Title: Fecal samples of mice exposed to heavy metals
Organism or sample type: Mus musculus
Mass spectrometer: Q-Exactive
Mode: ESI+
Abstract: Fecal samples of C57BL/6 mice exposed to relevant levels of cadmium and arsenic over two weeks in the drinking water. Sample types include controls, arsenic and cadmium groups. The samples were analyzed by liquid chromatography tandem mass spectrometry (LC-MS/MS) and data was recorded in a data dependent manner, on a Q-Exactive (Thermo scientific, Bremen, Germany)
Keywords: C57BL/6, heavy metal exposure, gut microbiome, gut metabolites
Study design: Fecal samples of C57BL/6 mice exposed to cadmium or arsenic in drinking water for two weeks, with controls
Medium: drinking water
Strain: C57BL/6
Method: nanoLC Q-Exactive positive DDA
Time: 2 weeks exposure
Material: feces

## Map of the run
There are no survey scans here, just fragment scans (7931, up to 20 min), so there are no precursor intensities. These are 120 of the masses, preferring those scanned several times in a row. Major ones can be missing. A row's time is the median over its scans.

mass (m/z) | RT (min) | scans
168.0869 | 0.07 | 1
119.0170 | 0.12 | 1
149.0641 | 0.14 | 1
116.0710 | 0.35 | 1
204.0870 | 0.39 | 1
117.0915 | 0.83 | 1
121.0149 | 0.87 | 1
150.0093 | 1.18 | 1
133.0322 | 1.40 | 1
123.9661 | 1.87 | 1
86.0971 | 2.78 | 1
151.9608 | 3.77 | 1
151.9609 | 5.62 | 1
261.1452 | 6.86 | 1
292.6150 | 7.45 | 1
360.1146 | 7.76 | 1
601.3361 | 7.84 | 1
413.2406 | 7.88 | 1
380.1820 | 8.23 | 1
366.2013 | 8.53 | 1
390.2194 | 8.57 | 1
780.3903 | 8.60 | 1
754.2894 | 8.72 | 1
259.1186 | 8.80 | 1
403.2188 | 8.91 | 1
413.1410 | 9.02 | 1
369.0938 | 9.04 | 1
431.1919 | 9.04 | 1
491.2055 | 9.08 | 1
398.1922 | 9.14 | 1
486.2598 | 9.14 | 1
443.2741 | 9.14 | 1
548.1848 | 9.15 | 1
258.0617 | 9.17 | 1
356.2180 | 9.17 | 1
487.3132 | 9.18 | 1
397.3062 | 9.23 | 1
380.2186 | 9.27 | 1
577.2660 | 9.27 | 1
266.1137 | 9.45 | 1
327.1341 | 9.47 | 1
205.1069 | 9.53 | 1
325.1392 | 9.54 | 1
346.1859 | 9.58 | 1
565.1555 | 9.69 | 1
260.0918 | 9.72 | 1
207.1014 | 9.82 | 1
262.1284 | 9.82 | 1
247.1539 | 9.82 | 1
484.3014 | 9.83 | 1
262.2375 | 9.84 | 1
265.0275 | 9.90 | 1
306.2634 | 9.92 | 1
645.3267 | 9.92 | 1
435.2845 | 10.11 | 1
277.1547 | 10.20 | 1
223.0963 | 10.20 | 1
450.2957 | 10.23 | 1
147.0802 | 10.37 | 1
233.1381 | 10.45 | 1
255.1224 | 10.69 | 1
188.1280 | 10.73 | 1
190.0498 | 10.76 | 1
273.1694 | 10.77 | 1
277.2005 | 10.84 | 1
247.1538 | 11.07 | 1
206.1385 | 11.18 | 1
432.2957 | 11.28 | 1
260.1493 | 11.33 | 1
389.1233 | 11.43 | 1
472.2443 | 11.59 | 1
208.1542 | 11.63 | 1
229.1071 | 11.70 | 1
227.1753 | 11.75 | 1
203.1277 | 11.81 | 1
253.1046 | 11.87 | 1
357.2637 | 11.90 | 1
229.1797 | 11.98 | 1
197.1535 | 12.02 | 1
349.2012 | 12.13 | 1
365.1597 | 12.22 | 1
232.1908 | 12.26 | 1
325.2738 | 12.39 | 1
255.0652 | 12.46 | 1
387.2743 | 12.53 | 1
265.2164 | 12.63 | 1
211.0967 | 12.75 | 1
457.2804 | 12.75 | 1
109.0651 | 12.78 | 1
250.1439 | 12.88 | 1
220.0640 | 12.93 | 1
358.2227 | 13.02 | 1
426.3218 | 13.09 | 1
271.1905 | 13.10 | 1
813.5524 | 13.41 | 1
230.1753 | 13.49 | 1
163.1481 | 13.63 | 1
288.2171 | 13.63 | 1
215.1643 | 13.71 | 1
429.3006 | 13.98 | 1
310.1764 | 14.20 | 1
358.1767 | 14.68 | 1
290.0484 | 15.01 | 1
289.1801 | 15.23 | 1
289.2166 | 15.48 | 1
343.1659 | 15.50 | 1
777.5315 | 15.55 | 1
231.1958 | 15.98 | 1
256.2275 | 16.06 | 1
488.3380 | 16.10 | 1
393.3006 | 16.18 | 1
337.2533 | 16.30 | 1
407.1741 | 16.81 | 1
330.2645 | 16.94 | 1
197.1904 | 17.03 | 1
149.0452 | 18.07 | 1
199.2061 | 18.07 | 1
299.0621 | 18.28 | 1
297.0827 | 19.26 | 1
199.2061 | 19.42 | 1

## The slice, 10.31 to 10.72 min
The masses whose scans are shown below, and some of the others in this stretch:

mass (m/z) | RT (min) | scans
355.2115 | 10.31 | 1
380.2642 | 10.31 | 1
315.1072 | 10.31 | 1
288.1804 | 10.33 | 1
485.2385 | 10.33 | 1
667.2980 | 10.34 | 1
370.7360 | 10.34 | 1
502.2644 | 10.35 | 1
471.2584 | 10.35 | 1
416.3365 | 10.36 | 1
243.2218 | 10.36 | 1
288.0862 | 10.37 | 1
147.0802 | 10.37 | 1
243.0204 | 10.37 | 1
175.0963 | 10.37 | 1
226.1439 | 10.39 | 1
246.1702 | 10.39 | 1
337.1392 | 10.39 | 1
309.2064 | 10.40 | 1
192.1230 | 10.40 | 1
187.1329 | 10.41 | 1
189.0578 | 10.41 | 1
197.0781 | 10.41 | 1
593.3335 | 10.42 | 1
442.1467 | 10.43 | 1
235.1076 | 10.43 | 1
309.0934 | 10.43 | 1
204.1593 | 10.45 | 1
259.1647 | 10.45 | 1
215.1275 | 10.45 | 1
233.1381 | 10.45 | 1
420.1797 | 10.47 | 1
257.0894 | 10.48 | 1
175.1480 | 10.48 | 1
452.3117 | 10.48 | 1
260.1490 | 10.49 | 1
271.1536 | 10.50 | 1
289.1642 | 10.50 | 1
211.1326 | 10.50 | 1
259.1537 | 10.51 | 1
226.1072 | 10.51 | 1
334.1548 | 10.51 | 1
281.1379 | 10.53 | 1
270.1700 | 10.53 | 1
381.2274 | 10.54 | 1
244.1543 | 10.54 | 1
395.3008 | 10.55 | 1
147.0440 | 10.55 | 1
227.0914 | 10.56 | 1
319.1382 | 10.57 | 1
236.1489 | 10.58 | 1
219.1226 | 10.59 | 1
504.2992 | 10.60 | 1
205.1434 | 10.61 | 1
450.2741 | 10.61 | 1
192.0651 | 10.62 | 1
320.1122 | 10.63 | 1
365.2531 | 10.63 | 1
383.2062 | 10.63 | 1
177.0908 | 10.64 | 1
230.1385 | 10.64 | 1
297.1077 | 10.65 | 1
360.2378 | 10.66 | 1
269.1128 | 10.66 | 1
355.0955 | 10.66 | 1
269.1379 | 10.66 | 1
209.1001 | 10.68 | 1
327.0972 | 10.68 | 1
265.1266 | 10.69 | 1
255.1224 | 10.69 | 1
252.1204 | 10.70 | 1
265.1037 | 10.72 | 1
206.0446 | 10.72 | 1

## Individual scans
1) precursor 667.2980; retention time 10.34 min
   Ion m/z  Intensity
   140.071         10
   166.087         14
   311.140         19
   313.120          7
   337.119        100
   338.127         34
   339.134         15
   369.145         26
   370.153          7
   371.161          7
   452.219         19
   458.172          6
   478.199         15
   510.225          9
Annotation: C34H43N4O10+; most likely C34H42N4O10 as [M+H]+. No structure assigned. Confidence 0.70.
Peak formulas, by exact mass:
510.225: C27H32N3O7+
478.199: C26H28N3O6+
458.172: C26H24N3O5+
452.219: C25H30N3O5+
371.161: C20H23N2O5+
370.153: C17H24NO8+
369.145: C20H21N2O5+
339.134: C19H19N2O4+
338.127: C16H20NO7+
337.119: C19H17N2O4+
313.120: C17H17N2O4+
311.140: C18H19N2O3+
166.087: C9H12NO2+
140.071: C7H10NO2+

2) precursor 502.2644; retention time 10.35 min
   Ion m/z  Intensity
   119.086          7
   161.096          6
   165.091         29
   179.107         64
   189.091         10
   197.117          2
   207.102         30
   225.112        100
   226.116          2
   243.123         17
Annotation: Ion formula probably C24H40NO10+. This ion alone may not settle the call. Confidence 0.82.
Peak formulas, by exact mass:
243.123: C12H19O5+
225.112: C12H17O4+
207.102: C12H15O3+
189.091: C12H13O2+
179.107: C11H15O2+
165.091: C10H13O2+
161.096: C11H13O+
119.086: C9H11+

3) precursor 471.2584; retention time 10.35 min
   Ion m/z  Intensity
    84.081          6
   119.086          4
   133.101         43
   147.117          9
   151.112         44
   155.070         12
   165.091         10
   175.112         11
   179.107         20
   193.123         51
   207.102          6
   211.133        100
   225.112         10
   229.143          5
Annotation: Ion formula probably C24H39O9+. Confidence 0.78.
Peak formulas, by exact mass:
229.143: C12H21O4+
225.112: C12H17O4+
211.133: C12H19O3+
207.102: C12H15O3+
193.123: C12H17O2+
179.107: C11H15O2+
175.112: C12H15O+
165.091: C10H13O2+
155.070: C8H11O3+
151.112: C10H15O+
147.117: C11H15+
133.101: C10H13+
119.086: C9H11+

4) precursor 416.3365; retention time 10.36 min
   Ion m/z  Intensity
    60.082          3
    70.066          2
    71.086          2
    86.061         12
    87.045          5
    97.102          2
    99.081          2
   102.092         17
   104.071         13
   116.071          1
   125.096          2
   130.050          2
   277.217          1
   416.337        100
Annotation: Candidate ion formulas, none certain: C23H46NO5+ 0.81. Assuming C23H46NO5+: peaks explained: 130.050 C5H8NO3+, 125.096 C8H13O+, 116.071 C5H10NO2+, 104.071 C4H10NO2+, 102.092 C5H12NO+, 99.081 C6H11O+, 97.102 C7H13+, 87.045 C4H7O2+, 86.061 C4H8NO+, 71.086 C5H11+, 70.066 C4H8N+, 60.082 C3H10N+.

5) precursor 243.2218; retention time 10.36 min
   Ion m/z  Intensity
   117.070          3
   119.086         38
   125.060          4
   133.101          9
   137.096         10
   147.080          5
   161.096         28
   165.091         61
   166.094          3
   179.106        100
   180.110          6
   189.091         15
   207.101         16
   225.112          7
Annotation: No confident match or formula.

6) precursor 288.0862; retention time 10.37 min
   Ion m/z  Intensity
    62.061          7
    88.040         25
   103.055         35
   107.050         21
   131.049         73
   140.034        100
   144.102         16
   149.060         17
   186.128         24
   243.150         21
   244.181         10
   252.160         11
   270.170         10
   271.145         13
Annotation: C15H14NO5+; most likely C15H13NO5 as [M+H]+. No structure assigned. A better scan would help confirm this. Confidence 0.87.
Peak formulas, by exact mass:
149.060: C9H9O2+
140.034: C6H6NO3+
131.049: C9H7O+
107.050: C7H7O+
103.055: C8H7+
88.040: C3H6NO2+
Possible structures for C15H13NO5 [M+H]+ (probability):
0.13 O=C(OC(Cc1ccccc1)C(=O)O)c1cccnc1O (in silico)
0.08 O=C(O)c1ccc(=O)n(C(Cc2ccccc2)C(=O)O)c1
0.79 something else

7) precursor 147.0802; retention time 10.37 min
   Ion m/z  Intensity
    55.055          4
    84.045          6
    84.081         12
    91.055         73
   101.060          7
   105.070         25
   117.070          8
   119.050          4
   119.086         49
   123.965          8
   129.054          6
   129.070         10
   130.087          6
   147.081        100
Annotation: Neutral losses: H2O to 129.070, CO to 119.086, CH2O to 117.070, C2H2O to 105.070. Small ions: 129.070 C10H9+, 119.086 C9H11+, 117.070 C9H9+, 105.070 C8H9+, 91.055 C7H7+, 84.081 C5H10N+, 55.055 C4H7+. Often a marker: 91.055 (benzyl or tropylium), 84.081 (lysine or pipecolate immonium); isomers are possible.

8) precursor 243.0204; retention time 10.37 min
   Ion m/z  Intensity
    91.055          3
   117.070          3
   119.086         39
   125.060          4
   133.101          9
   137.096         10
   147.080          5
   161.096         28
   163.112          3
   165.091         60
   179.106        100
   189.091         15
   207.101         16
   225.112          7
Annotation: No annotation.

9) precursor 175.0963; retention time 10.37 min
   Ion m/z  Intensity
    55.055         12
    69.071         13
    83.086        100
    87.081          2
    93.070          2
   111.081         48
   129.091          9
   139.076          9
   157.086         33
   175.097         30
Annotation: C8H14O4, seen as [M+H]+. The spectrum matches Suberic acid, O=C(O)CCCCCCC(=O)O (MSI level 2).
Peak formulas, by exact mass:
175.097: C8H15O4+ precursor
157.086: C8H13O3+ loss of H2O
139.076: C8H11O2+ loss of 2 H2O
129.091: C7H13O2+ loss of CH2O2
111.081: C7H11O+ loss of CH2O2 + H2O
93.070: C7H9+
87.081: C5H11O+ loss of C3H4O3
83.086: C6H11+ loss of C2H4O4
69.071: C5H9+
55.055: C4H7+

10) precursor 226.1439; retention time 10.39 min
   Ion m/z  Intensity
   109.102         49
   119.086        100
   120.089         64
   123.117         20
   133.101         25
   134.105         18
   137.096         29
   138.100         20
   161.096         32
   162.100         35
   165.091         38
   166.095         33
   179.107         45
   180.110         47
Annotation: C12H20NO3+; most likely C12H19NO3 as [M+H]+. No structure assigned. Confidence 0.80.
Peak formulas, by exact mass:
179.107: C11H15O2+ loss of CH5NO
165.091: C10H13O2+ loss of C2H7NO
161.096: C11H13O+
137.096: C9H13O+ loss of C3H7NO2
133.101: C10H13+ loss of C2H7NO3
123.117: C9H15+
119.086: C9H11+
109.102: C8H13+

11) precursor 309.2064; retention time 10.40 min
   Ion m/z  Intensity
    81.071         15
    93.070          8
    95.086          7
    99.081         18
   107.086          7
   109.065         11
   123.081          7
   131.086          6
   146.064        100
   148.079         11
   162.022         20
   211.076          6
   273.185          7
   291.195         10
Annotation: Ion formula probably C18H29O4+. Some main peaks are unassigned, so the spectrum may be mixed.

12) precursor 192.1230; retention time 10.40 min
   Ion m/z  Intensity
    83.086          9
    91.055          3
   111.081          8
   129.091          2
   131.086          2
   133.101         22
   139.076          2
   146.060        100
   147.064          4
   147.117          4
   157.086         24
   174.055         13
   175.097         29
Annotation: Elutes with scan 9, and the two masses fit one molecule, C8H14O4, as [M+H]+ there and [M+NH4]+ here. The ion is then C8H18NO4+.

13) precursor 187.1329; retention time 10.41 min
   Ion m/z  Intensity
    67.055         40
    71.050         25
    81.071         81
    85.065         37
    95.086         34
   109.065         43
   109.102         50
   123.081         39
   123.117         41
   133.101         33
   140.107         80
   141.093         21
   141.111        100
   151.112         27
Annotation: C10H19O3+; most likely C10H18O3 as [M+H]+. No structure assigned. Confidence 0.77.
Peak formulas, by exact mass:
151.112: C10H15O+ loss of 2 H2O
133.101: C10H13+ loss of 3 H2O
123.117: C9H15+ loss of CH2O2 + H2O
123.081: C8H11O+
109.102: C8H13+ loss of C2H6O3
109.065: C7H9O+
95.086: C7H11+ loss of C3H8O3
85.065: C5H9O+
81.071: C6H9+
71.050: C4H7O+
67.055: C5H7+

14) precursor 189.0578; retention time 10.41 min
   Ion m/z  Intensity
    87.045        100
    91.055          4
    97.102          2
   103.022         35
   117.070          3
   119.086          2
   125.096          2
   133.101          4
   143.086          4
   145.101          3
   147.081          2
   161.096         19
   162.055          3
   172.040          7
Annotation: Small ions: 87.045 C4H7O2+. Candidate ion formulas, none certain: C8H13O3S+ 0.31.

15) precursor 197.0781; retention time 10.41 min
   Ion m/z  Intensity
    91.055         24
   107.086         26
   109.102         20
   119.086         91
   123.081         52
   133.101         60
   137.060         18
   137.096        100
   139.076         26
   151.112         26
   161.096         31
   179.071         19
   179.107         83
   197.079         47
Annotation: Elutes with scan 9, and the two masses fit one molecule, C8H14O4, as [M+H]+ there and [M+Na]+ here. That would make the ion C8H14NaO4+.

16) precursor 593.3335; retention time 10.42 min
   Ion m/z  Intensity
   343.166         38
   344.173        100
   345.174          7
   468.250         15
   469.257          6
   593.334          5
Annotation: C33H45N4O6+; most likely C33H44N4O6 as [M+H]+. No structure assigned. Confidence 0.74.
Peak formulas, by exact mass:
593.334: C33H45N4O6+ precursor
468.250: C26H34N3O5+
344.173: C19H24N2O4+•
343.166: C19H23N2O4+
Possible structures for C33H44N4O6 [M+H]+ (probability):
0.16 CCC1=C(C)C(Cc2[nH]c(C=C3N=C(CC4NC(=O)C(C)C4CC)C(C)=C3CCC(=O)O)c(CCC(=O)O)c2C)NC1=O (in silico)
0.84 something else

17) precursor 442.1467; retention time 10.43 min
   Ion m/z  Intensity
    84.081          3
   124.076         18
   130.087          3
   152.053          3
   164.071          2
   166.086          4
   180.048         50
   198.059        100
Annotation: Candidate ion formulas, none certain: C24H22F2NO5+ 0.38; C19H28N3O5S2+ 0.08.

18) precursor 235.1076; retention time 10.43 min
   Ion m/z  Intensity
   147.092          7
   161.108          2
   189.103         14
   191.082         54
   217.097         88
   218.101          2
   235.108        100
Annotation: [M+H]+ of C12H14N2O3; best candidate, uncertain: 4-(2-hydroxyethyl)-6,7-dimethyl-1H-quinoxaline-2,3-dione, Cc1cc2[nH]c(=O)c(=O)n(CCO)c2cc1C. Confidence 0.56.
Peak formulas, by exact mass:
235.108: C12H15N2O3+ precursor
217.097: C12H13N2O2+ loss of H2O
191.082: C10H11N2O2+ loss of C2H4O
189.103: C11H13N2O+ loss of CH2O2
147.092: C9H11N2+ loss of C3H4O3
Possible structures for C12H14N2O3 [M+H]+ (probability):
0.56 4-(2-hydroxyethyl)-6,7-dimethyl-1H-quinoxaline-2,3-dione, Cc1cc2[nH]c(=O)c(=O)n(CCO)c2cc1C
0.44 something else

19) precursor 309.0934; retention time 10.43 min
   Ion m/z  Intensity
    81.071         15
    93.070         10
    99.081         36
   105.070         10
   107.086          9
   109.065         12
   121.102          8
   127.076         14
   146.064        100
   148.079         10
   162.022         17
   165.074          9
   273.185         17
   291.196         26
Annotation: Small ions: 121.102 C9H13+, 107.086 C8H11+, 105.070 C8H9+, 93.070 C7H9+, 81.071 C6H9+. Candidate ion formulas, none certain: C11H21N2O4S2+ 0.10.

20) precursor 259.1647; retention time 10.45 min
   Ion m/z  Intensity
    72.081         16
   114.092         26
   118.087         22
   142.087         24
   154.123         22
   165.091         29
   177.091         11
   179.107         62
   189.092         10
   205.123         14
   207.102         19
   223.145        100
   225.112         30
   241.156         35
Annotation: C12H23N2O4+; most likely C12H22N2O4 as [M+H]+. No structure assigned. A better scan would help confirm this. Confidence 0.73.
Peak formulas, by exact mass:
241.156: C12H21N2O3+ loss of H2O
223.145: C12H19N2O2+ loss of 2 H2O
179.107: C11H15O2+
177.091: C11H13O2+
165.091: C10H13O2+
154.123: C9H16NO+
142.087: C7H12NO2+
118.087: C5H12NO2+
114.092: C6H12NO+
72.081: C4H10N+

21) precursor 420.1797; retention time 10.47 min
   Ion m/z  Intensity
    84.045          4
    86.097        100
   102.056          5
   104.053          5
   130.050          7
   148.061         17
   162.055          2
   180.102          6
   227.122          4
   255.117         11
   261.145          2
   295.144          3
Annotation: C17H30N3O7S+; most likely C17H29N3O7S as [M+H]+. No structure assigned. Confidence 0.79.
Peak formulas, by exact mass:
255.117: C12H19N2O2S+
227.122: C11H19N2OS+
180.102: C10H14NO2+
148.061: C5H10NO4+
130.050: C5H8NO3+
104.053: C4H10NS+
102.056: C4H8NO2+
86.097: C5H12N+
Possible structures for C17H29N3O7S [M+H]+ (probability):
0.49 CSCCC(NC=O)C(=O)NC(CC(C)C)C(=O)NC(CCC(=O)O)C(=O)O
0.51 something else

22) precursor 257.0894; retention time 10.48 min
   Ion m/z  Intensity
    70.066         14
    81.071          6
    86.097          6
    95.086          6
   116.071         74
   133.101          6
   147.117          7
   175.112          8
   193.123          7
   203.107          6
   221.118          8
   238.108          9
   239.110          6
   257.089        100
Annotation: Appears at about the same time as scan 18, and the two masses fit one molecule, C12H14N2O3, as [M+H]+ there and [M+Na]+ here. The ion is then C12H14N2NaO3+.
Peak formulas, by exact mass:
257.089: C12H14N2NaO3+ precursor
133.101: C10H13+
116.071: C5H10NO2+
95.086: C7H11+
81.071: C6H9+
70.066: C4H8N+

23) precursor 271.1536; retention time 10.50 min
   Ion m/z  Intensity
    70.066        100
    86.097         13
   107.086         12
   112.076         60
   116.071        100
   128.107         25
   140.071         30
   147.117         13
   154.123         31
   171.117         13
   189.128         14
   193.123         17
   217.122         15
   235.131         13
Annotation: Neutral losses: 3 H2O to 217.122. Small ions: 147.117 C11H15+, 107.086 C8H11+, 86.097 C5H12N+, 70.066 C4H8N+. Often a marker: 70.066 (proline immonium); isomers are possible.

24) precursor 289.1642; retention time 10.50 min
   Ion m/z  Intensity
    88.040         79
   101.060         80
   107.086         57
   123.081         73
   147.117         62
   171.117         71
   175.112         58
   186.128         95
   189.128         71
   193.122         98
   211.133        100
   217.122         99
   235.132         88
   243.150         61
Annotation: Small ions: 107.086 C8H11+, 88.040 C3H6NO2+.

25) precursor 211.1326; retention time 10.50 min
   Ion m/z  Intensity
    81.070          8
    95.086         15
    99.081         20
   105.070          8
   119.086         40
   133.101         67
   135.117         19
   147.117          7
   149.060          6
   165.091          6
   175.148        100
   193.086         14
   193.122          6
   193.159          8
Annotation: C12H19O3+; most likely C12H18O3 as [M+H]+. No structure assigned. Confidence 0.75.
Peak formulas, by exact mass:
193.122: C12H17O2+ loss of H2O
165.091: C10H13O2+ loss of C2H6O
149.060: C9H9O2+
147.117: C11H15+ loss of CH2O2 + H2O
135.117: C10H15+ loss of C2H4O3
133.101: C10H13+ loss of C2H6O3
119.086: C9H11+ loss of C3H8O3
105.070: C8H9+
99.081: C6H11O+
95.086: C7H11+
81.070: C6H9+

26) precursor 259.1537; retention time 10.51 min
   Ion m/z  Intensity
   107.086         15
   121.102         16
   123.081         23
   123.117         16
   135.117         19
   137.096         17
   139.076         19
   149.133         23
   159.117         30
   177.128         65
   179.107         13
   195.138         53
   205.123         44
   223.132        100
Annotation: C13H23O5+; most likely C13H22O5 as [M+H]+. No structure assigned. Confidence 0.97.
Peak formulas, by exact mass:
205.123: C13H17O2+ loss of 3 H2O
195.138: C12H19O2+ loss of CH2O2 + H2O
179.107: C11H15O2+
177.128: C12H17O+
159.117: C12H15+
149.133: C11H17+
139.076: C8H11O2+
137.096: C9H13O+
135.117: C10H15+
123.117: C9H15+
123.081: C8H11O+
121.102: C9H13+
107.086: C8H11+

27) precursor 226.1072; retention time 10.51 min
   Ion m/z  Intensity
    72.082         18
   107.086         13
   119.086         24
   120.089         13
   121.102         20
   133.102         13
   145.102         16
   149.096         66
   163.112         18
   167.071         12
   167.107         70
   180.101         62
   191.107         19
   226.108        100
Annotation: Ion formula probably C11H16NO4+. Confidence 0.77.
Peak formulas, by exact mass:
226.108: C11H16NO4+ precursor
167.107: C10H15O2+ loss of CHNO2
167.071: C9H11O3+ loss of C2H5NO
149.096: C10H13O+ loss of CH3NO3
133.102: C10H13+ loss of CH3NO4
121.102: C9H13+
119.086: C9H11+
107.086: C8H11+
72.082: C4H10N+

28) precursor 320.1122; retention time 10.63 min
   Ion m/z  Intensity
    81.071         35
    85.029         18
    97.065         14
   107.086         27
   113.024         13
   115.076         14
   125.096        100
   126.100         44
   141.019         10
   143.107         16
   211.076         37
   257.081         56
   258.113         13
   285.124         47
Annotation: Small ions: 113.024 C5H5O3+, 107.086 C8H11+, 97.065 C6H9O+, 85.029 C4H5O2+, 81.071 C6H9+.

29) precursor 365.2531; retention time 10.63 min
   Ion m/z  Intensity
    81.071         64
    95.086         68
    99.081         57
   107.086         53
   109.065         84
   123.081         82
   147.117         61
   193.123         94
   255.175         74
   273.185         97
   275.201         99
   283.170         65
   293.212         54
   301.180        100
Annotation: Small ions: 147.117 C11H15+, 107.086 C8H11+, 99.081 C6H11O+, 95.086 C7H11+, 81.071 C6H9+.

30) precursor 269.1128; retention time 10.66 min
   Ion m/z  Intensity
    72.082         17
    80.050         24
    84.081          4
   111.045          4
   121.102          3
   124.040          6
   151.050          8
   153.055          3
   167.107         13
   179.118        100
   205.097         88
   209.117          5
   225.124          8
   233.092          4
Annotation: C12H17N2O5+; most likely C12H16N2O5 as [M+H]+. No structure assigned. Confidence 0.83.
Peak formulas, by exact mass:
225.124: C11H17N2O3+ loss of CO2
205.097: C11H13N2O2+ loss of CH2O2 + H2O
179.118: C10H15N2O+ loss of C2H2O4
167.107: C10H15O2+
151.050: C7H7N2O2+
124.040: C6H6NO2+
111.045: C6H7O2+
80.050: C5H6N+
72.082: C4H10N+
Possible structures for C12H16N2O5 [M+H]+ (probability):
0.22 CC(C)C(NC(=O)Cn1cccc1C(=O)O)C(=O)O (in silico)
0.78 something else

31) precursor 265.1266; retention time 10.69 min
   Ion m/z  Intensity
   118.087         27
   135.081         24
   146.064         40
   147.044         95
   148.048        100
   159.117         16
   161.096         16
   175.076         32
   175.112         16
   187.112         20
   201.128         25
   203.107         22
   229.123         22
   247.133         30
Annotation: Small ions: 159.117 C12H15+, 118.087 C5H12NO2+.

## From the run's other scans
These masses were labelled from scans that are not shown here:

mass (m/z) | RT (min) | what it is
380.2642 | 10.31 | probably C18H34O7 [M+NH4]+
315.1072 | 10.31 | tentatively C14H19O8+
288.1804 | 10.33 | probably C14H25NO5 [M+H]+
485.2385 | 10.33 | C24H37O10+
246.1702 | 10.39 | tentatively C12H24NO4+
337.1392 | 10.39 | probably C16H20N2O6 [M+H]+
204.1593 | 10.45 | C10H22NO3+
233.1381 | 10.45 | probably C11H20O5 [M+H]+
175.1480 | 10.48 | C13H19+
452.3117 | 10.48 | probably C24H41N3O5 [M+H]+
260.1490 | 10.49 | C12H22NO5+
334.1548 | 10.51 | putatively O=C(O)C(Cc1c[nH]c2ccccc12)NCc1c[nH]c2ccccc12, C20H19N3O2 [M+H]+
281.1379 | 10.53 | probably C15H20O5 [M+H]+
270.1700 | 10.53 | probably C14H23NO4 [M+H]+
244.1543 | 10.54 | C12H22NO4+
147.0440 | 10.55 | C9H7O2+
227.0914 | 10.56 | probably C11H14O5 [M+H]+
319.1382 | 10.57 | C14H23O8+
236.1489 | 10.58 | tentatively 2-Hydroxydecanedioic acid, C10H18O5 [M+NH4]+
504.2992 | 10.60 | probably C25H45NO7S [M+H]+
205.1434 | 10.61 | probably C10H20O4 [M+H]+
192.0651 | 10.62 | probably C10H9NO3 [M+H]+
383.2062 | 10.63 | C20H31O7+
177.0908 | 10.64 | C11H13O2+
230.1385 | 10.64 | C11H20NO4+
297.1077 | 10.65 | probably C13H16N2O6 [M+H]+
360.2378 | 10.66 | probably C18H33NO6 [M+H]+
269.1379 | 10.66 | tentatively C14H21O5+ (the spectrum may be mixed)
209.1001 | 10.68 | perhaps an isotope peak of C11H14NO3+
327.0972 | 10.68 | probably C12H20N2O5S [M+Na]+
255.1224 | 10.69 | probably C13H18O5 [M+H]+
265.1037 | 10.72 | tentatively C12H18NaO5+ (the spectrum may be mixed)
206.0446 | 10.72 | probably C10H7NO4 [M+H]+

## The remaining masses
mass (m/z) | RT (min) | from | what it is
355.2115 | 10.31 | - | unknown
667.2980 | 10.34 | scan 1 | probably C34H42N4O10 [M+H]+
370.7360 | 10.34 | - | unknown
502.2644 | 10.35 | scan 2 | tentatively C24H40NO10+
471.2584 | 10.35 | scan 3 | tentatively C24H39O9+
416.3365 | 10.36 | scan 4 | unknown
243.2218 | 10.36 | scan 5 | unknown
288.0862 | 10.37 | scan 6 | probably C15H13NO5 [M+H]+
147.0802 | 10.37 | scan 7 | unknown
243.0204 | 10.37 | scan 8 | unknown
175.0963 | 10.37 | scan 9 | putatively Suberic acid, C8H14O4 [M+H]+
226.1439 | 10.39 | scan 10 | probably C12H19NO3 [M+H]+
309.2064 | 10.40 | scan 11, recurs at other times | tentatively C18H29O4+ (the spectrum may be mixed) (perhaps background, or a peak's tail)
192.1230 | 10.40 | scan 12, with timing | probably [M+NH4]+ of the molecule that gives 175.0963 (putatively Suberic acid)
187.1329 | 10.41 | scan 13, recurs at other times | probably C10H18O3 [M+H]+ (perhaps background, or a peak's tail)
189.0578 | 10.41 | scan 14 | unknown
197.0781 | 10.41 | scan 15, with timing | probably [M+Na]+ of the molecule that gives 175.0963 (putatively Suberic acid)
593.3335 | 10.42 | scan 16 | probably C33H44N4O6 [M+H]+
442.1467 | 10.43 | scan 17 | unknown
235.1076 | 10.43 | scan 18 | tentatively 4-(2-hydroxyethyl)-6,7-dimethyl-1H-quinoxaline-2,3-dione, C12H14N2O3 [M+H]+
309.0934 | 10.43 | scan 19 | unknown
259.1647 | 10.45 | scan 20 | probably C12H22N2O4 [M+H]+
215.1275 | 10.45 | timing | probably [M+H-H2O]+ of the molecule that gives 233.1381 (C11H20O5)
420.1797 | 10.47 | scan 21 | probably C17H29N3O7S [M+H]+
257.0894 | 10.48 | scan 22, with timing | probably [M+Na]+ of the molecule that gives 235.1076 (C12H14N2O3)
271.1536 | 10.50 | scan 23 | unknown
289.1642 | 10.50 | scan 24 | unknown
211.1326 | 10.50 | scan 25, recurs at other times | probably C12H18O3 [M+H]+ (perhaps background, or a peak's tail)
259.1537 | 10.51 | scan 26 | probably C13H22O5 [M+H]+
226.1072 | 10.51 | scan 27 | tentatively C11H16NO4+
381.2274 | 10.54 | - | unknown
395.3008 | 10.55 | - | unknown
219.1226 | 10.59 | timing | probably [M+H]+ of the molecule that gives 236.1489 (tentatively 2-Hydroxydecanedioic acid)
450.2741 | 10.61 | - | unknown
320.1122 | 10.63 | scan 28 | unknown
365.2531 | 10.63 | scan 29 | unknown
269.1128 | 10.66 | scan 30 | probably C12H16N2O5 [M+H]+
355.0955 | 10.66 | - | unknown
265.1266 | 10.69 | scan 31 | unknown
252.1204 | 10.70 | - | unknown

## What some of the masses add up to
- At 10.37 min, 3 masses probably come from one molecule, putatively Suberic acid (C8H14O4): 175.0963 [M+H]+, 197.0781 [M+Na]+ and 192.1230 [M+NH4]+.
- At 10.43 min, 2 masses probably come from one molecule, tentatively 4-(2-hydroxyethyl)-6,7-dimethyl-1H-quinoxaline-2,3-dione (C12H14N2O3): 235.1076 [M+H]+ and 257.0894 [M+Na]+.
- At 10.45 min, 2 masses probably come from one molecule, C11H20O5: 233.1381 [M+H]+ and 215.1275 [M+H-H2O]+.
- At 10.58 min, 2 masses probably come from one molecule, tentatively 2-Hydroxydecanedioic acid (C10H18O5): 236.1489 [M+NH4]+ and 219.1226 [M+H]+.